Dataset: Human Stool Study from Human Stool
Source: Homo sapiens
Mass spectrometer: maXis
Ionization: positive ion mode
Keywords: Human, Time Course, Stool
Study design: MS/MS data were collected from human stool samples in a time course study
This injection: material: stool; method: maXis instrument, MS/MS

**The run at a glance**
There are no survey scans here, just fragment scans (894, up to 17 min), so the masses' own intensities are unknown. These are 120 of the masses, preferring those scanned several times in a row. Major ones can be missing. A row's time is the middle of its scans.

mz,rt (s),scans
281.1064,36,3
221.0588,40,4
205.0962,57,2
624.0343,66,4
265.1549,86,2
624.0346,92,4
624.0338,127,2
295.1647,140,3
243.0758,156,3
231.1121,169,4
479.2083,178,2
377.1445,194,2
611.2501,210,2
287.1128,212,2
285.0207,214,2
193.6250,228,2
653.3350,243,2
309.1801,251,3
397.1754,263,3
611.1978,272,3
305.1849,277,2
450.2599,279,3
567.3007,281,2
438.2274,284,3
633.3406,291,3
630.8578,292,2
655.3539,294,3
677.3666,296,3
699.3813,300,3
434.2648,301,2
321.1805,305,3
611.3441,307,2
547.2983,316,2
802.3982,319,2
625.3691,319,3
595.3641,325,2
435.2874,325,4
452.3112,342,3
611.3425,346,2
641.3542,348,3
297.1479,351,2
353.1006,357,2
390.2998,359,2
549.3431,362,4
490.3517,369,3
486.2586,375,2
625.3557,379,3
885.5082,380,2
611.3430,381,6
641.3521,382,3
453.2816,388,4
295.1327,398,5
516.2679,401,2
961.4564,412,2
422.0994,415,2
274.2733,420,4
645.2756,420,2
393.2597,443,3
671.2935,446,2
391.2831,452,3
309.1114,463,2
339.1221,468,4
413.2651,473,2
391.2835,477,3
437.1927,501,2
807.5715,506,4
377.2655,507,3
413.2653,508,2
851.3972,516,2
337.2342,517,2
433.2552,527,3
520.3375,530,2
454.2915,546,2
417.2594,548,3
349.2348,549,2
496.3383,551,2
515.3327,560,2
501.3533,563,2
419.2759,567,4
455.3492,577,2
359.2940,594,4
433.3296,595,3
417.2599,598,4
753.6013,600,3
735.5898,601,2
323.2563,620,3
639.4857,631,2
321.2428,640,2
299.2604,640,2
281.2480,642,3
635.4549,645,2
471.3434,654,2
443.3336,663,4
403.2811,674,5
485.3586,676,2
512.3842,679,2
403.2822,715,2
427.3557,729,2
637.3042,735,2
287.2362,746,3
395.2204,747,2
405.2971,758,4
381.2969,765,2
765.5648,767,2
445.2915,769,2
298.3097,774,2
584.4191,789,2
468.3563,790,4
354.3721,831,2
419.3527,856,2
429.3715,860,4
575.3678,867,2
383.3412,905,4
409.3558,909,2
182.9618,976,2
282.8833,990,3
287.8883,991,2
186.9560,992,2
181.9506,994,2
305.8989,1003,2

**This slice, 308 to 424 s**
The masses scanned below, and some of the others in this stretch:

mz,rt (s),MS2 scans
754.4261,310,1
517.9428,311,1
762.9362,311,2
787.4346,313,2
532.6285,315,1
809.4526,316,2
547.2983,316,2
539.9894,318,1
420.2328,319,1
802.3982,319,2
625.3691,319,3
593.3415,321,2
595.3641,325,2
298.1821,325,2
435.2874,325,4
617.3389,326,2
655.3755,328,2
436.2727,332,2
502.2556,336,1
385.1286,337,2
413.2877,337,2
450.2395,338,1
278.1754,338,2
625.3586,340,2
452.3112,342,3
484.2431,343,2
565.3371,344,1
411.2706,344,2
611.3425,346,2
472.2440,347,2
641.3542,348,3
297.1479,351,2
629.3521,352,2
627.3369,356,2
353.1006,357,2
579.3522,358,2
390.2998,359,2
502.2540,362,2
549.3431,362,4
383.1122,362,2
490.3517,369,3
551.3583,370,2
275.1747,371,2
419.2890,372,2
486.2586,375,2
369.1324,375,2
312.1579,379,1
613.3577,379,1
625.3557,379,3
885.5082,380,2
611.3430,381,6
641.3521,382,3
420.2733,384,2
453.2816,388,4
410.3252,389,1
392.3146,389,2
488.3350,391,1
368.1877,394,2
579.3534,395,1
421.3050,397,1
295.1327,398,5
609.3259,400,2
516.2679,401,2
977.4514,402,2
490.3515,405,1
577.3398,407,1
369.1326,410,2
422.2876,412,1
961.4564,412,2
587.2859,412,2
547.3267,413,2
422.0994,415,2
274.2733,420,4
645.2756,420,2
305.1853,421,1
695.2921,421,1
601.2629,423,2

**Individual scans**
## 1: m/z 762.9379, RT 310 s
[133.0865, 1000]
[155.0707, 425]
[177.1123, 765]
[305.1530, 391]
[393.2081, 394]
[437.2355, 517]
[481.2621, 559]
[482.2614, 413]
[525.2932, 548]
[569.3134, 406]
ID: Unassigned.

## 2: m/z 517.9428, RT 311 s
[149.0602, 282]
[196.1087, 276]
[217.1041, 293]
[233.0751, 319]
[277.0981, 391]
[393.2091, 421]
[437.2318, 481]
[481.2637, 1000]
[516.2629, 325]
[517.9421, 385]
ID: No annotation.

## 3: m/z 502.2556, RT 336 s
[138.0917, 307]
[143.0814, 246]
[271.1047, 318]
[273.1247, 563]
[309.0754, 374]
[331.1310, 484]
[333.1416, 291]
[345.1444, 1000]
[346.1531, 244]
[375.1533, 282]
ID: Small ions: 143.0814 C6H11N2O2+, 138.0917 C8H12NO+.

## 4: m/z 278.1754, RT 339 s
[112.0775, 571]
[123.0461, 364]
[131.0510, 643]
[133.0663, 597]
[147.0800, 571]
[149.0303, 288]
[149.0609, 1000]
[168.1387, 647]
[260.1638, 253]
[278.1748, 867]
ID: Small ions: 168.1387 C10H18NO+, 147.0800 C10H11O+.

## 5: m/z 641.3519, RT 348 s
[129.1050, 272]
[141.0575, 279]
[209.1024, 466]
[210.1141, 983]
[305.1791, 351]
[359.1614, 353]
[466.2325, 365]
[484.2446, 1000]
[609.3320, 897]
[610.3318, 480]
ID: No annotation.

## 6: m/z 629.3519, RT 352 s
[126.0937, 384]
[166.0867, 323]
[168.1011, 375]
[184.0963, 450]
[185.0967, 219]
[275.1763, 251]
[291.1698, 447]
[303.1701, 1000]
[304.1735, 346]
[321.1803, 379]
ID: Best ion formula, uncertain: C33H49N4O8+.
Peak formulas, by exact mass:
  321.1803 = C17H25N2O4+
  303.1701 = C17H23N2O3+
  291.1698 = C16H23N2O3+
  184.0963 = C9H14NO3+
  168.1011 = C9H14NO2+
  166.0867 = C9H12NO2+

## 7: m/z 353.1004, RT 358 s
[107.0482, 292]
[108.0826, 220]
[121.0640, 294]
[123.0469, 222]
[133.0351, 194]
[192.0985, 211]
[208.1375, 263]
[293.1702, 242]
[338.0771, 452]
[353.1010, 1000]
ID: Best ion formula, uncertain: C20H17O6+. This scan alone may not settle the call. Some main peaks are unassigned, so the spectrum may be mixed.

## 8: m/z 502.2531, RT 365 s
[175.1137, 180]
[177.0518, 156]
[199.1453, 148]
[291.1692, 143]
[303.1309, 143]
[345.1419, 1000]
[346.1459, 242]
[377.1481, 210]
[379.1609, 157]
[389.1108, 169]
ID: Best ion formula, uncertain: C26H36N3O7+. Another ion of the same compound would help confirm this.

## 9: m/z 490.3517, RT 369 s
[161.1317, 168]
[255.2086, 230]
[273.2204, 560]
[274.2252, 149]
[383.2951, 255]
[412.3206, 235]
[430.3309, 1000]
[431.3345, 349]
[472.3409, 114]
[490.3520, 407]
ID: Ion C29H48NO5+, likely [M+H]+ of C29H47NO5; structure open. Class: Steroids and steroid derivatives.
Peak formulas, by exact mass:
  490.3520 = C29H48NO5+ precursor
  472.3409 = C29H46NO4+ loss of H2O
  430.3309 = C27H44NO3+ loss of C2H4O2
  412.3206 = C27H42NO2+ loss of C2H6O3
  383.2951 = C26H39O2+
  273.2204 = C19H29O+
  161.1317 = C12H17+
Candidates for C29H47NO5 [M+H]+, with the chance of each:
  CC(=O)OC1CC(CO)CNC12OC1CC3C4CCC5CC(O)CCC5(C)C4CCC3(C)C1C2C (in silico) 0.15
  CC(=O)OC1CCC2(C)C(CCC3C2CCC2(C)C3CC3OC4(NCC(CO)CC4O)C(C)C32)C1 (in silico) 0.03
  none of these 0.82

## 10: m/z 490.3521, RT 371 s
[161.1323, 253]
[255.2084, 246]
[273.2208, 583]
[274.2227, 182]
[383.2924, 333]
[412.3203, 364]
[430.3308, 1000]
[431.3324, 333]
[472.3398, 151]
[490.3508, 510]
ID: Ion C29H48NO5+, likely [M+H]+ of C29H47NO5; structure open. Class: Steroids and steroid derivatives.
Peak formulas, by exact mass:
  490.3508 = C29H48NO5+ precursor
  430.3308 = C27H44NO3+ loss of C2H4O2
  412.3203 = C27H42NO2+ loss of C2H6O3
  273.2208 = C19H29O+
  161.1323 = C12H17+
Candidates for C29H47NO5 [M+H]+, with the chance of each:
  CC(=O)OC1CC(CO)CNC12OC1CC3C4CCC5CC(O)CCC5(C)C4CCC3(C)C1C2C (in silico) 0.15
  CC(=O)OC1CCC2(C)C(CCC3C2CCC2(C)C3CC3OC4(NCC(CO)CC4O)C(C)C32)C1 (in silico) 0.03
  none of these 0.82

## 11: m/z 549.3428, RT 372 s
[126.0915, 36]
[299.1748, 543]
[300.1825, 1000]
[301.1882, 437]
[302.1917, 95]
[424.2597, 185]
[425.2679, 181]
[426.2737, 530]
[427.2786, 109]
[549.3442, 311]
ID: Ion C32H45N4O4+, likely [M+H]+ of C32H44N4O4; structure open. Class: Tetrapyrroles and derivatives.
Peak formulas, by exact mass:
  549.3442 = C32H45N4O4+ precursor
  426.2737 = C25H36N3O3+
  425.2679 = C27H37O4+
  424.2597 = C25H34N3O3+
  300.1825 = C18H24N2O2+•
  299.1748 = C18H23N2O2+

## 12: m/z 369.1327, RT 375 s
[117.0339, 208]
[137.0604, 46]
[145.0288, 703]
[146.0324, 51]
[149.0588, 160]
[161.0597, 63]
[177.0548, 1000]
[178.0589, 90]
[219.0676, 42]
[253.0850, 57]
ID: C21H20O6, seen as [M+H]+. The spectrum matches curcumin, COc1cc(C=CC(=O)CC(=O)C=Cc2ccc(O)c(OC)c2)ccc1O (MSI level 2). Regioisomers cannot be ruled out by MS2. Compound class: Phenylpropanoids and polyketides / Diarylheptanoids.
Peak formulas, by exact mass:
  253.0850 = C16H13O3+
  177.0548 = C10H9O3+ feruloyl acylium
  161.0597 = C10H9O2+
  149.0588 = C9H9O2+
  145.0288 = C9H5O2+
  137.0604 = C8H9O2+
  117.0339 = C8H5O+

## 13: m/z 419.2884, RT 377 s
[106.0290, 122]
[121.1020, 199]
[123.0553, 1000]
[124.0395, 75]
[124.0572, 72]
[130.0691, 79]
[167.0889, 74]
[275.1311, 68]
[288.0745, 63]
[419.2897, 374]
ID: Small ions: 124.0395 C6H6NO2+, 123.0553 C6H7N2O+.

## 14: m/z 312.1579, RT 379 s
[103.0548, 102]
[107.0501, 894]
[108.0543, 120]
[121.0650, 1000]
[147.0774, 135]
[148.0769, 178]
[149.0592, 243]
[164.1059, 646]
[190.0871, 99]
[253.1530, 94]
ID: Composition C19H22NO3+; not identified further. This scan alone may not settle the call.
Peak formulas, by exact mass:
  190.0871 = C11H12NO2+
  149.0592 = C9H9O2+
  121.0650 = C8H9O+
  107.0501 = C7H7O+
  103.0548 = C8H7+

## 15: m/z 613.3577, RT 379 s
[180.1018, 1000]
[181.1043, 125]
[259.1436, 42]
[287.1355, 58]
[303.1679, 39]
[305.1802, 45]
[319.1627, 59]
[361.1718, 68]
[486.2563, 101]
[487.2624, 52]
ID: Ion C33H49N4O7+, likely [M+H]+ of C33H48N4O7; structure open. Class: Tetrapyrroles and derivatives.
Peak formulas, by exact mass:
  361.1718 = C14H25N4O7+
  287.1355 = C11H19N4O5+
  259.1436 = C15H19N2O2+
  180.1018 = C10H14NO2+

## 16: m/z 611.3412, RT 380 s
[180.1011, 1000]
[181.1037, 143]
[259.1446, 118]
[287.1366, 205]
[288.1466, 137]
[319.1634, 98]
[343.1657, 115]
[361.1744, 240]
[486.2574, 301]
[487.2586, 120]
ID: Ion C33H47N4O7+, likely [M+H]+ of C33H46N4O7; structure open. Class: Tetrapyrroles and derivatives.
Peak formulas, by exact mass:
  343.1657 = C19H23N2O4+
  288.1466 = C16H20N2O3+•
  287.1366 = C13H21NO6+•
  259.1446 = C15H19N2O2+
  180.1011 = C10H14NO2+

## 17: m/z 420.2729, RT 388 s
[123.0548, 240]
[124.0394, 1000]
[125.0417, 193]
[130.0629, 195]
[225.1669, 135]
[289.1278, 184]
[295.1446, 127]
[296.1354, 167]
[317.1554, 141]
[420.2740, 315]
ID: Best ion formula, uncertain: C24H38NO5+.

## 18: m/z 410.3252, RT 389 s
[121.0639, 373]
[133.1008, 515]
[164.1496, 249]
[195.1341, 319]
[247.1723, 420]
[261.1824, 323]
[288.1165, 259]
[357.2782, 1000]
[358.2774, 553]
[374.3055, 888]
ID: Composition C24H44NO4+; not identified further. Some main peaks are unassigned, so the spectrum may be mixed.

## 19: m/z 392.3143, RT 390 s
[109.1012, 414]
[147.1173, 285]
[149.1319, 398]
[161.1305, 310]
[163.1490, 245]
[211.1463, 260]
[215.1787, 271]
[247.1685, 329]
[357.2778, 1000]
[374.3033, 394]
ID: Composition C24H42NO3+; not identified further. This scan alone may not settle the call.

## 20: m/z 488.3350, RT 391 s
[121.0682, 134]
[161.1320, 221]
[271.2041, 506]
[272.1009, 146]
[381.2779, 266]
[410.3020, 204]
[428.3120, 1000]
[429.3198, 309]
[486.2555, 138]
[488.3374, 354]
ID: Best ion formula, uncertain: C29H46NO5+. This scan alone may not settle the call.

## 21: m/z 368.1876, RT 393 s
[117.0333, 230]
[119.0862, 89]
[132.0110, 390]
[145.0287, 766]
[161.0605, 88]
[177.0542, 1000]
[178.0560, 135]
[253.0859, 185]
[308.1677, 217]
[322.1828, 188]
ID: Best ion formula, uncertain: C19H30NO4S+. This scan alone may not settle the call.
Peak formulas, by exact mass:
  322.1828 = C18H28NO2S+ loss of CH2O2
  308.1677 = C17H26NO2S+ loss of C2H4O2
  177.0542 = C10H9O3+
  161.0605 = C10H9O2+
  145.0287 = C9H5O2+
  132.0110 = C4H6NO2S+
  119.0862 = C9H11+
  117.0333 = C8H5O+

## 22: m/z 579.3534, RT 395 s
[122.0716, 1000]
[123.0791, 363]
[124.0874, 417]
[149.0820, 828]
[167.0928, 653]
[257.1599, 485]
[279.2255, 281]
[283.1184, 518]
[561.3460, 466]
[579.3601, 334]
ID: Small ions: 167.0928 C7H11N4O+, 149.0820 C7H9N4+, 122.0716 C6H8N3+.

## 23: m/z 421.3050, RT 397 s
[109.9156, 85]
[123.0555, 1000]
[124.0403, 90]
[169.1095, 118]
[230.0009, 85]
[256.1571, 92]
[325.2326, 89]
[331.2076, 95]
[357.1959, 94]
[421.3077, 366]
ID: Small ions: 123.0555 C6H7N2O+. Formula candidates: C24H41N2O4+ 0.16.

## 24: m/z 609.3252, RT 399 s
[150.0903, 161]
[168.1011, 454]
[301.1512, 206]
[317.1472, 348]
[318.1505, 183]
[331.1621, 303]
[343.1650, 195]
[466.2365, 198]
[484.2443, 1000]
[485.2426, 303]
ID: Ion C33H45N4O7+, likely [M+H]+ of C33H44N4O7; structure open. Class: Tetrapyrroles and derivatives. This scan alone may not settle the call.
Peak formulas, by exact mass:
  485.2426 = C30H33N2O4+
  484.2443 = C26H34N3O6+
  466.2365 = C31H32NO3+
  343.1650 = C19H23N2O4+
  331.1621 = C15H25NO7+•
  317.1472 = C14H23NO7+•
  301.1512 = C12H21N4O5+
  168.1011 = C9H14NO2+
  150.0903 = C7H10N4+•

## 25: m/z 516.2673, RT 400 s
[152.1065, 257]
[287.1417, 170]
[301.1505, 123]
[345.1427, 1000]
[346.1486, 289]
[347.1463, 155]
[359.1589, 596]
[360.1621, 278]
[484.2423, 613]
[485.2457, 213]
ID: Precursor loses CH4O to 484.2423. Small ions: 152.1065 C9H14NO+.

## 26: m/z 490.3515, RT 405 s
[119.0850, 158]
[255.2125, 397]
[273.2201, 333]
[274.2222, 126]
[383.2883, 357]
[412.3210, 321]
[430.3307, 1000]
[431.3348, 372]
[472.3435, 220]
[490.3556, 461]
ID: Composition C29H48NO5+; not identified further.

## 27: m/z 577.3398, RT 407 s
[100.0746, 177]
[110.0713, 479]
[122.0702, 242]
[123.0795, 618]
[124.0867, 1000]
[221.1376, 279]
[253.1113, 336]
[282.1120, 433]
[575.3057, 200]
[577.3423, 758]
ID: Small ions: 124.0867 C6H10N3+, 110.0713 C5H8N3+. Commonly read as 110.0713 (histidine immonium), though other structures fit.

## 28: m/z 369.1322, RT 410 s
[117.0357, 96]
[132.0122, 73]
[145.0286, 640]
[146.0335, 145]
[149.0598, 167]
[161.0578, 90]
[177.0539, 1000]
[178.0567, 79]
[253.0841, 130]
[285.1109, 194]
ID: Likely curcumin, COc1cc(C=CC(=O)CC(=O)C=Cc2ccc(O)c(OC)c2)ccc1O (C21H20O6, [M+H]+). Class: Diarylheptanoids. This scan alone may not settle the call.
Peak formulas, by exact mass:
  177.0539 = C10H9O3+ feruloyl acylium
  149.0598 = C9H9O2+
  145.0286 = C9H5O2+
Candidates for C21H20O6 [M+H]+, with the chance of each:
  curcumin, COc1cc(C=CC(=O)CC(=O)C=Cc2ccc(O)c(OC)c2)ccc1O 0.80
  COc1ccc(C=CC(=O)CC(=O)C=Cc2cccc(O)c2OC)cc1O 0.03
  none of these 0.17

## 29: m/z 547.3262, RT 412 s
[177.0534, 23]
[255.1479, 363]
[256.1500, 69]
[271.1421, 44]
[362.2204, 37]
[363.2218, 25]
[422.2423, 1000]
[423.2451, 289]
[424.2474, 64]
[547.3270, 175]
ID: Ion C32H43N4O4+, likely [M+H]+ of C32H42N4O4; structure open. Class: Tetrapyrroles and derivatives.
Peak formulas, by exact mass:
  547.3270 = C32H43N4O4+ precursor
  422.2423 = C25H32N3O3+

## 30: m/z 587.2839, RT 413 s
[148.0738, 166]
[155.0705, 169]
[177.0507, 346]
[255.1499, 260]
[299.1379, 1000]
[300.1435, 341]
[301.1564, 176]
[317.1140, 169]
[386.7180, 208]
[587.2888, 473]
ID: Best ion formula, uncertain: C33H39N4O6+. This scan alone may not settle the call.
Peak formulas, by exact mass:
  587.2888 = C33H39N4O6+ precursor
  317.1140 = C16H17N2O5+
  301.1564 = C20H19N3+•
  299.1379 = C17H19N2O3+
  255.1499 = C16H19N2O+
  177.0507 = C5H9N2O5+
  155.0705 = C8H11O3+
Candidates for C33H38N4O6 [M+H]+, with the chance of each:
  CC=C1C(=Cc2[nH]c(C=c3[nH]c(=CC4=NC(=O)C(CC)=C4C)c(C)c3CCC(=O)O)c(CCC(=O)O)c2C)N=C(O)C1C 0.09
  CCC1=C(C)C(C=c2[nH]c(=Cc3[nH]c(C=C4NC(=O)C(C)=C4CC)c(C)c3CCC(=O)O)c(CCC(=O)O)c2C)=NC1=O 0.07
  none of these 0.84

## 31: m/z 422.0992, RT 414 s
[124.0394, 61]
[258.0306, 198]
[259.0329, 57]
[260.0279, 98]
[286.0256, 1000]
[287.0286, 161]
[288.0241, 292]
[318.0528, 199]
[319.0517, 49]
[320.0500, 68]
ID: Likely O-Des[2-aminoethyl]-O-carboxymethyl dehydroamlodipine, CCOC(=O)c1c(COCC(=O)O)nc(C)c(C(=O)OC)c1-c1ccccc1Cl (C20H20ClNO7, [M+H]+). Class: Benzene and substituted derivatives.
Peak formulas, by exact mass:
  318.0528 = C16H13ClNO4+
  286.0256 = C15H9ClNO3+
  258.0306 = C14H9ClNO2+
  124.0394 = C6H6NO2+
Candidates for C20H20ClNO7 [M+H]+, with the chance of each:
  O-Des[2-aminoethyl]-O-carboxymethyl dehydroamlodipine, CCOC(=O)c1c(COCC(=O)O)nc(C)c(C(=O)OC)c1-c1ccccc1Cl 0.85
  none of these 0.15

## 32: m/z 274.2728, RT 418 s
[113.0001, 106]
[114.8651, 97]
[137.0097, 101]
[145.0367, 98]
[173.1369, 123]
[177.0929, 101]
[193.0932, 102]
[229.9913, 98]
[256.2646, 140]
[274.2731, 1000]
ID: Best ion formula, uncertain: C16H36NO2+.

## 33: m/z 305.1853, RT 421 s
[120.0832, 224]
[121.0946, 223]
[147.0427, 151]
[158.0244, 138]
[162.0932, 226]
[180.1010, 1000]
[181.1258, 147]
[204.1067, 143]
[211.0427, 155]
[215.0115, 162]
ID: Best ion formula, uncertain: C17H25N2O3+. Some main peaks are unassigned, so the spectrum may be mixed.

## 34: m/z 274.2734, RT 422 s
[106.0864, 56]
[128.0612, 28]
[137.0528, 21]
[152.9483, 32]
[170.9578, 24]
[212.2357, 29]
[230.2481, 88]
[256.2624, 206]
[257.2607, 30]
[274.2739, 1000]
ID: Composition C16H36NO2+; not identified further.
Peak formulas, by exact mass:
  274.2739 = C16H36NO2+ precursor
  256.2624 = C16H34NO+ loss of H2O
  230.2481 = C14H32NO+ loss of C2H4O
  106.0864 = C4H12NO2+
Candidates, with the chance of each:
  Palmitic acid, CCCCCCCCCCCCCCCC(=O)O as [M+NH4]+ 0.06
  12-(4-hydroxybutylamino)dodecan-1-ol, OCCCCCCCCCCCCNCCCCO as [M+H]+ 0.03
  Lauryldiethanolamine, CCCCCCCCCCCCN(CCO)CCO as [M+H]+ 0.03
  none of these 0.88

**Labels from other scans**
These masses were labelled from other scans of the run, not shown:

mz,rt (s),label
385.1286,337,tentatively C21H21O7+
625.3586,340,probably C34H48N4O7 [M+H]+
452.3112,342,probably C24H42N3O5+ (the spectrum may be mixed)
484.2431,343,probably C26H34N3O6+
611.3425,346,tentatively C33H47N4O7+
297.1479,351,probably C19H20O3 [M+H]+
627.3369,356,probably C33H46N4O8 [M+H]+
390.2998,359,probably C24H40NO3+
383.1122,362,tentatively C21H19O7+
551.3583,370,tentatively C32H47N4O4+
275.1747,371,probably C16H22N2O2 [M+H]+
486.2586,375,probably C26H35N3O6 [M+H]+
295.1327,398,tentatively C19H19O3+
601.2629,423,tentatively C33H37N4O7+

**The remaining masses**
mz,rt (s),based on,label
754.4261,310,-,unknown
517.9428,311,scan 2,unknown
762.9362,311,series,"likely a PEG-type polymer or detergent, in a series with steps of C2H4O"
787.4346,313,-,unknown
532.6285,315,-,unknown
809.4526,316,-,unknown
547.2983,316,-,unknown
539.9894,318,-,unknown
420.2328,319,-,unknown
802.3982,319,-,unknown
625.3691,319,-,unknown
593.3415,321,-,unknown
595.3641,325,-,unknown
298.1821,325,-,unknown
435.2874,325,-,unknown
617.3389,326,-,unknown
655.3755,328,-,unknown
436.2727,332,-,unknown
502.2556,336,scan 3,unknown
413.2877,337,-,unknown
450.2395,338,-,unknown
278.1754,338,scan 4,unknown
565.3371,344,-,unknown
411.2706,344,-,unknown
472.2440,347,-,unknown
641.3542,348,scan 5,unknown
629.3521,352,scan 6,tentatively C33H49N4O8+
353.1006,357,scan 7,tentatively C20H17O6+ (the spectrum may be mixed)
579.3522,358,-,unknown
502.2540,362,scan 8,tentatively C26H36N3O7+
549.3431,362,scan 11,probably C32H44N4O4 [M+H]+
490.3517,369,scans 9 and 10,probably C29H47NO5 [M+H]+
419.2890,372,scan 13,unknown
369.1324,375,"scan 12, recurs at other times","putatively curcumin, C21H20O6 [M+H]+ (perhaps background, or a peak's tail)"
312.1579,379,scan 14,probably C19H22NO3+
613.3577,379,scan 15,probably C33H48N4O7 [M+H]+
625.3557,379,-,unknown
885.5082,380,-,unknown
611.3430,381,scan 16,probably C33H46N4O7 [M+H]+
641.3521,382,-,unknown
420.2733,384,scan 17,tentatively C24H38NO5+
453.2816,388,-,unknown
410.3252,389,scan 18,probably C24H44NO4+ (the spectrum may be mixed)
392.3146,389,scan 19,probably C24H42NO3+
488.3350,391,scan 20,tentatively C29H46NO5+
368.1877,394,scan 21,tentatively C19H30NO4S+
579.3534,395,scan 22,unknown
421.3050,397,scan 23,unknown
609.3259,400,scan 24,probably C33H44N4O7 [M+H]+
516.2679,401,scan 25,unknown
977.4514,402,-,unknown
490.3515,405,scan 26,probably C29H48NO5+
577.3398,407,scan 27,unknown
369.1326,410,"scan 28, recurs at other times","likely curcumin, C21H20O6 [M+H]+ (perhaps background, or a peak's tail)"
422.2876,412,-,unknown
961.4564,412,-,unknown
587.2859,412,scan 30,tentatively C33H39N4O6+
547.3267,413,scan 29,probably C32H42N4O4 [M+H]+
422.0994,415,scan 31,"likely O-Des[2-aminoethyl]-O-carboxymethyl dehydroamlodipine, C20H20ClNO7 [M+H]+"
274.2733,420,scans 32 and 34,tentatively C16H36NO2+
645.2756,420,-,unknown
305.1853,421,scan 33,tentatively C17H25N2O3+ (the spectrum may be mixed)
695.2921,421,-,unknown